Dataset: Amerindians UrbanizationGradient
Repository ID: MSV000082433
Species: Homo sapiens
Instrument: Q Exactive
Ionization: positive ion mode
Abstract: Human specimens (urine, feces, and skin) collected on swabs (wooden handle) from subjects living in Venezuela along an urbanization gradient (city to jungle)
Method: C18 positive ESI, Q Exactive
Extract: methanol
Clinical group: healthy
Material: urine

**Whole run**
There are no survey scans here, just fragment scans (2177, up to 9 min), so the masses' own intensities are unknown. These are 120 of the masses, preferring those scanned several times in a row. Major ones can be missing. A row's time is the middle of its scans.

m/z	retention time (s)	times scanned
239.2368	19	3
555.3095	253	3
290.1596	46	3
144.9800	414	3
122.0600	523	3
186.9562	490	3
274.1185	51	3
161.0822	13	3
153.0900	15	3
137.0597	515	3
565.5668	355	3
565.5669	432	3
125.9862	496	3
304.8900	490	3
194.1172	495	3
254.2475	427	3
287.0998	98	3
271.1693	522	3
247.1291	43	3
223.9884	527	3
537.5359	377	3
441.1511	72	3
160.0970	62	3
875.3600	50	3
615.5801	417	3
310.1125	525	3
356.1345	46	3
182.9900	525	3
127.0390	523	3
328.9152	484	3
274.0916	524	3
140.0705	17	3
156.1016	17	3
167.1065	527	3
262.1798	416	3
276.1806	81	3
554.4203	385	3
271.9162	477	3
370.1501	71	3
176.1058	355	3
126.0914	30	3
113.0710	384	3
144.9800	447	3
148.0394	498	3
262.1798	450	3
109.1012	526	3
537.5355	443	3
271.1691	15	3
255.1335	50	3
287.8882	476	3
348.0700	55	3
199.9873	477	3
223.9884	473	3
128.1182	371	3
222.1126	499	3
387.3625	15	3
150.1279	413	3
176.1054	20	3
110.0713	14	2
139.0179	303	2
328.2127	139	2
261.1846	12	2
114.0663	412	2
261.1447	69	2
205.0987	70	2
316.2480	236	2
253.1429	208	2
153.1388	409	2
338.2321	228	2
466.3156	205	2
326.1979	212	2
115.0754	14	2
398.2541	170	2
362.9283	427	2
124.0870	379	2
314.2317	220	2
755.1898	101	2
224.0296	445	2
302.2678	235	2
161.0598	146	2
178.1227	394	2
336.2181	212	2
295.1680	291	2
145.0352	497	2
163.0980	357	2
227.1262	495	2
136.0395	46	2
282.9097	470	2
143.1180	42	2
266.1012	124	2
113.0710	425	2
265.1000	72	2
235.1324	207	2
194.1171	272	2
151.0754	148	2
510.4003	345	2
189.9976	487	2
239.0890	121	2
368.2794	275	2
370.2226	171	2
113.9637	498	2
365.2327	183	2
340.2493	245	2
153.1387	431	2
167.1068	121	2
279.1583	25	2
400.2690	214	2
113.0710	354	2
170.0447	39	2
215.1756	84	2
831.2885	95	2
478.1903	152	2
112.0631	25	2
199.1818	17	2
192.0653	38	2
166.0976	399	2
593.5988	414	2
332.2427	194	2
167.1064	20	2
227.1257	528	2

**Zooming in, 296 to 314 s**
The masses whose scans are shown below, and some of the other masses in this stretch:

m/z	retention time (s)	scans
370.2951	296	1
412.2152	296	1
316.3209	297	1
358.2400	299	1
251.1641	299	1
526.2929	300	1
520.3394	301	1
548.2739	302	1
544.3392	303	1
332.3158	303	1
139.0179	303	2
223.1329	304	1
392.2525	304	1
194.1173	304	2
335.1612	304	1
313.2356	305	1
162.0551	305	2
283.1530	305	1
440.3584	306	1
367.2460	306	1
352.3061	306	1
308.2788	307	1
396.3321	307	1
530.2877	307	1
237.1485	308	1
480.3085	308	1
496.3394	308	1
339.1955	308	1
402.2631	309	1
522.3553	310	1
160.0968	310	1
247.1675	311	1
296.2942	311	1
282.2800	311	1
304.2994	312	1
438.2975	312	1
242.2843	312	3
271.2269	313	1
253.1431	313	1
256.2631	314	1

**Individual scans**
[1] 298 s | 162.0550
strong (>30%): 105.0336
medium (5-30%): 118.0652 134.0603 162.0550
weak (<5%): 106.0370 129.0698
Assigned ions: 134.0603 C8H8NO+, 118.0652 C8H8N+, 105.0336 C7H5O+. Ion formula C9H8NO2+; adduct and structure open.

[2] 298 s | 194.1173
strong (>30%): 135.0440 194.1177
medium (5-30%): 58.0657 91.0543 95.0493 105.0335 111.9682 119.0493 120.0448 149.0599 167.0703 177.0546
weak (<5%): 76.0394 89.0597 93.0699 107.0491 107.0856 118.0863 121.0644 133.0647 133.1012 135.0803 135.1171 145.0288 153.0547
Assigned ions: 135.0440 C8H7O2+, 105.0335 C7H5O+, 95.0493 C6H7O+, 58.0657 C3H8N+. Ion formula C11H16NO2+; adduct and structure open.

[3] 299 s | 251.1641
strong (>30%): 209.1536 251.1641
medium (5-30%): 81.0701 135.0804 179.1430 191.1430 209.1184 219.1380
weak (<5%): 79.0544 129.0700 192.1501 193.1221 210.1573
Assigned ions: 209.1536 C13H21O2+, 209.1184 C12H17O3+, 191.1430 C13H19O+, 135.0804 C9H11O+. Ion formula C15H23O3+; adduct and structure open. May be an in-source fragment.

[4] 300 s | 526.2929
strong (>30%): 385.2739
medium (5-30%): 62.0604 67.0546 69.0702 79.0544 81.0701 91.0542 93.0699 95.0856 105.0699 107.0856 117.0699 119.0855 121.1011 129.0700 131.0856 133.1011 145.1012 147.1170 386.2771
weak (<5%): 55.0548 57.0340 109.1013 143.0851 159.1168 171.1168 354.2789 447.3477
Fragments are those of a lysophosphatidylethanolamine. Mass fits LPE 22:6, C27H44NO7P, as [M+H]+.

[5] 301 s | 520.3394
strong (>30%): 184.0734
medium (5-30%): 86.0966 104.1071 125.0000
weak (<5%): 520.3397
[M+H]+ of LPC 18:2, C26H50NO7P (rule-based lipid annotation).

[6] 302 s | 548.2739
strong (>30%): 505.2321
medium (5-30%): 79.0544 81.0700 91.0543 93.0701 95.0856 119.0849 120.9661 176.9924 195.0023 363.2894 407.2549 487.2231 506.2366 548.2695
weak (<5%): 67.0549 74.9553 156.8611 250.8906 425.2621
Elutes with scan 4, and together they fit one molecule, C27H44NO7P, as [M+H]+ there and [M+Na]+ here. Likely the lipid LPE 22:6 (C27H44NO7P, [M+Na]+).

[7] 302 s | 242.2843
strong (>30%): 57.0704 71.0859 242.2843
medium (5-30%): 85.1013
Ion formula C16H36N+; adduct and structure open. Likely class: Organonitrogen compounds.

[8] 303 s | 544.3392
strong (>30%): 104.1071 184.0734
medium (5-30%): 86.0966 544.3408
Fragments: 184.0734 C5H15NO4P+, 104.1071 C5H14NO+. lysophosphatidylcholine; LPC 20:4; C28H50NO7P; [M+H]+.

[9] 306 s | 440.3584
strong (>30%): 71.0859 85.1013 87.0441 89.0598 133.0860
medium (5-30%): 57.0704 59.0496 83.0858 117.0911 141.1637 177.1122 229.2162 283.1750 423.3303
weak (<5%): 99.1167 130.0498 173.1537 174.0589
Likely formula C22H46O7 ([M+NH4]+, ion C22H50NO7+). Likely class: Organooxygen compounds.
Candidates for C22H46O7 [M+NH4]+, with the chance of each:
  44% CCCCCCCCCCOCCOCCOCCOCCOCCOCCO
  7% CC(C)CCCCCCCOCCOCCOCCOCCOCCOCCO
  49% something else

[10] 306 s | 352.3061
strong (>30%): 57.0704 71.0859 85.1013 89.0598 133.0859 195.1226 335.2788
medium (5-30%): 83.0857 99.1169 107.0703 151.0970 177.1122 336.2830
Fragments: 335.2788 C18H39O5+, 195.1226 C8H19O5+. Likely formula C18H38O5 ([M+NH4]+, ion C18H42NO5+). Likely class: Organooxygen compounds.
Candidates for C18H38O5 [M+NH4]+, with the chance of each:
  37% 2-[2-[2-(2-decoxyethoxy)ethoxy]ethoxy]ethanol, CCCCCCCCCCOCCOCCOCCOCCO
  5% 2-[2-[2-[2-(8-methylnonoxy)ethoxy]ethoxy]ethoxy]ethanol, CC(C)CCCCCCCOCCOCCOCCOCCO
  58% something else

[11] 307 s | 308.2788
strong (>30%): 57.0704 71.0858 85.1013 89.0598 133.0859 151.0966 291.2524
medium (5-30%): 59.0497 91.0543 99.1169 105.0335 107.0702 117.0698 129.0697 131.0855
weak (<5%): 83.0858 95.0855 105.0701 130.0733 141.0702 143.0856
Likely formula C16H34O4 ([M+NH4]+, ion C16H38NO4+).
Candidates for C16H34O4 [M+NH4]+, with the chance of each:
  49% 2-[2-(2-decoxyethoxy)ethoxy]ethanol, CCCCCCCCCCOCCOCCOCCO
  14% 2-[2-[2-(8-methylnonoxy)ethoxy]ethoxy]ethanol, CC(C)CCCCCCCOCCOCCOCCO
  6% 2-[2-[2-(3-methylnonoxy)ethoxy]ethoxy]ethanol, CCCCCCC(C)CCOCCOCCOCCO
  4% 2-[2-[2-(7-methylnonoxy)ethoxy]ethoxy]ethanol, CCC(C)CCCCCCOCCOCCOCCO
  27% something else

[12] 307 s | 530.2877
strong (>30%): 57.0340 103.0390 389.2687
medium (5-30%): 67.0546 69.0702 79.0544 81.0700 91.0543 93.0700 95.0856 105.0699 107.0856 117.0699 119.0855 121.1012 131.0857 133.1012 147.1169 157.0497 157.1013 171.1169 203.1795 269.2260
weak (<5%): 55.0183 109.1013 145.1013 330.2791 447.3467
Fragment formulas: 389.2687 C24H37O4+, 119.0855 C9H11+, 103.0390 C4H7O3+, 57.0340 C3H5O+. Ion formula C26H45NO8P+; adduct and structure open. Likely class: Glycerophospholipids.

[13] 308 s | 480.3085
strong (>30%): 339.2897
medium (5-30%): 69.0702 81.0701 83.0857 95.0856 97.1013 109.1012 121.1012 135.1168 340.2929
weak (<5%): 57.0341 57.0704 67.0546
Lipid: LPE 18:1 (C23H46NO7P, [M+H]+).

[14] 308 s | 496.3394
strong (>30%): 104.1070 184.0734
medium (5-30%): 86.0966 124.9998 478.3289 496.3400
Fragment formulas: 184.0734 C5H15NO4P+, 104.1070 C5H14NO+, 86.0966 C5H12N+. Fragments are those of a lysophosphatidylcholine. Mass fits LPC 16:0, C24H50NO7P, as [M+H]+.

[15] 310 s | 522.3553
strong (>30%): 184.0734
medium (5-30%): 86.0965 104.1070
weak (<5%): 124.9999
Peaks explained: 184.0734 C5H15NO4P+, 124.9999 C2H6O4P+, 104.1070 C5H14NO+, 86.0965 C5H12N+. lysophosphatidylcholine; LPC 18:1; C26H52NO7P; [M+H]+.

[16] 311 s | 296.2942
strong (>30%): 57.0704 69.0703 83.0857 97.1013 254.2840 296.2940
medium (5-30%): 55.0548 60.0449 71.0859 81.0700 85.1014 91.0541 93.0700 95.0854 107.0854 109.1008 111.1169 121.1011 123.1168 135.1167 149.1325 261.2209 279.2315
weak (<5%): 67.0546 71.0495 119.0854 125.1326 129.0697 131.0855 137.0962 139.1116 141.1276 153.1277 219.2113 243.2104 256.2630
Ion formula C19H38NO+; adduct and structure open.

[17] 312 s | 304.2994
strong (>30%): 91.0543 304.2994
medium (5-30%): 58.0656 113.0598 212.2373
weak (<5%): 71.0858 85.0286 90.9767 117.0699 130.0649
Benzododecinium, CCCCCCCCCCCC[N+](C)(C)Cc1ccccc1 or a close isomer (C21H38N, [M]+). Likely class: Benzene and substituted derivatives.

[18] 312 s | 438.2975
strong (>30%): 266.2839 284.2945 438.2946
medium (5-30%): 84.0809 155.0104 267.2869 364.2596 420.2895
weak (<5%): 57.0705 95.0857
Lipid LPE O-16:1 (C21H44NO6P, [M+H]+), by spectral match. Class: ether lysophosphatidylethanolamine.

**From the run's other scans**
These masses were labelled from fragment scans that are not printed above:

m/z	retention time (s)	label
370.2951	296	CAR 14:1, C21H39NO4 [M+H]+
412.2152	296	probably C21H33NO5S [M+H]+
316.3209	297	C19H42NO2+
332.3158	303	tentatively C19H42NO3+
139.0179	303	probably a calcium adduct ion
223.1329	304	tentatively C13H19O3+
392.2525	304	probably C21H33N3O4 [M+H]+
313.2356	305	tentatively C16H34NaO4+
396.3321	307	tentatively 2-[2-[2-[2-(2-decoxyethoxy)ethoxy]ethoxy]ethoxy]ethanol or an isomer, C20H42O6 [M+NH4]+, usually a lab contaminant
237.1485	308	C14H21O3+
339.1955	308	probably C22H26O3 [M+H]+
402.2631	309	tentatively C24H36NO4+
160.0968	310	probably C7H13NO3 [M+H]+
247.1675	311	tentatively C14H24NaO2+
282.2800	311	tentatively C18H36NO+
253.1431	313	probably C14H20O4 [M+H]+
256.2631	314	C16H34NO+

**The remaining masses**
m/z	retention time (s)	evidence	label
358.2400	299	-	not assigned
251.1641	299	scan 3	C15H23O3+
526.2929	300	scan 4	LPE 22:6, C27H44NO7P [M+H]+
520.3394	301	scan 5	LPC 18:2, C26H50NO7P [M+H]+
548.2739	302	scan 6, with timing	probably [M+Na]+ of the molecule that gives 526.2929 (LPE 22:6)
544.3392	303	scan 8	LPC 20:4, C28H50NO7P [M+H]+
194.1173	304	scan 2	C11H16NO2+
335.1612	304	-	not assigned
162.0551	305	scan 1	C9H8NO2+
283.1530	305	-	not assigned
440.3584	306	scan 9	probably C22H46O7 [M+NH4]+
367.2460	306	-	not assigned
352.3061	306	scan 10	probably C18H38O5 [M+NH4]+
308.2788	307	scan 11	probably C16H34O4 [M+NH4]+
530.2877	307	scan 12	C26H45NO8P+
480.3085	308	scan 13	LPE 18:1, C23H46NO7P [M+H]+
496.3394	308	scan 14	LPC 16:0, C24H50NO7P [M+H]+
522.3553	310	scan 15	LPC 18:1, C26H52NO7P [M+H]+
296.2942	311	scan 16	C19H38NO+
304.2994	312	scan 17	Benzododecinium or an isomer, C21H38N [M]+, usually a lab contaminant
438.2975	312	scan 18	putatively LPE O-16:1, C21H44NO6P [M+H]+
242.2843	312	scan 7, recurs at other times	C16H36N+ (perhaps background, or a peak's tail)
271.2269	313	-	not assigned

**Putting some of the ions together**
- At 300 s, 2 masses probably come from one molecule, LPE 22:6 (C27H44NO7P): 526.2929 [M+H]+ and 548.2739 [M+Na]+.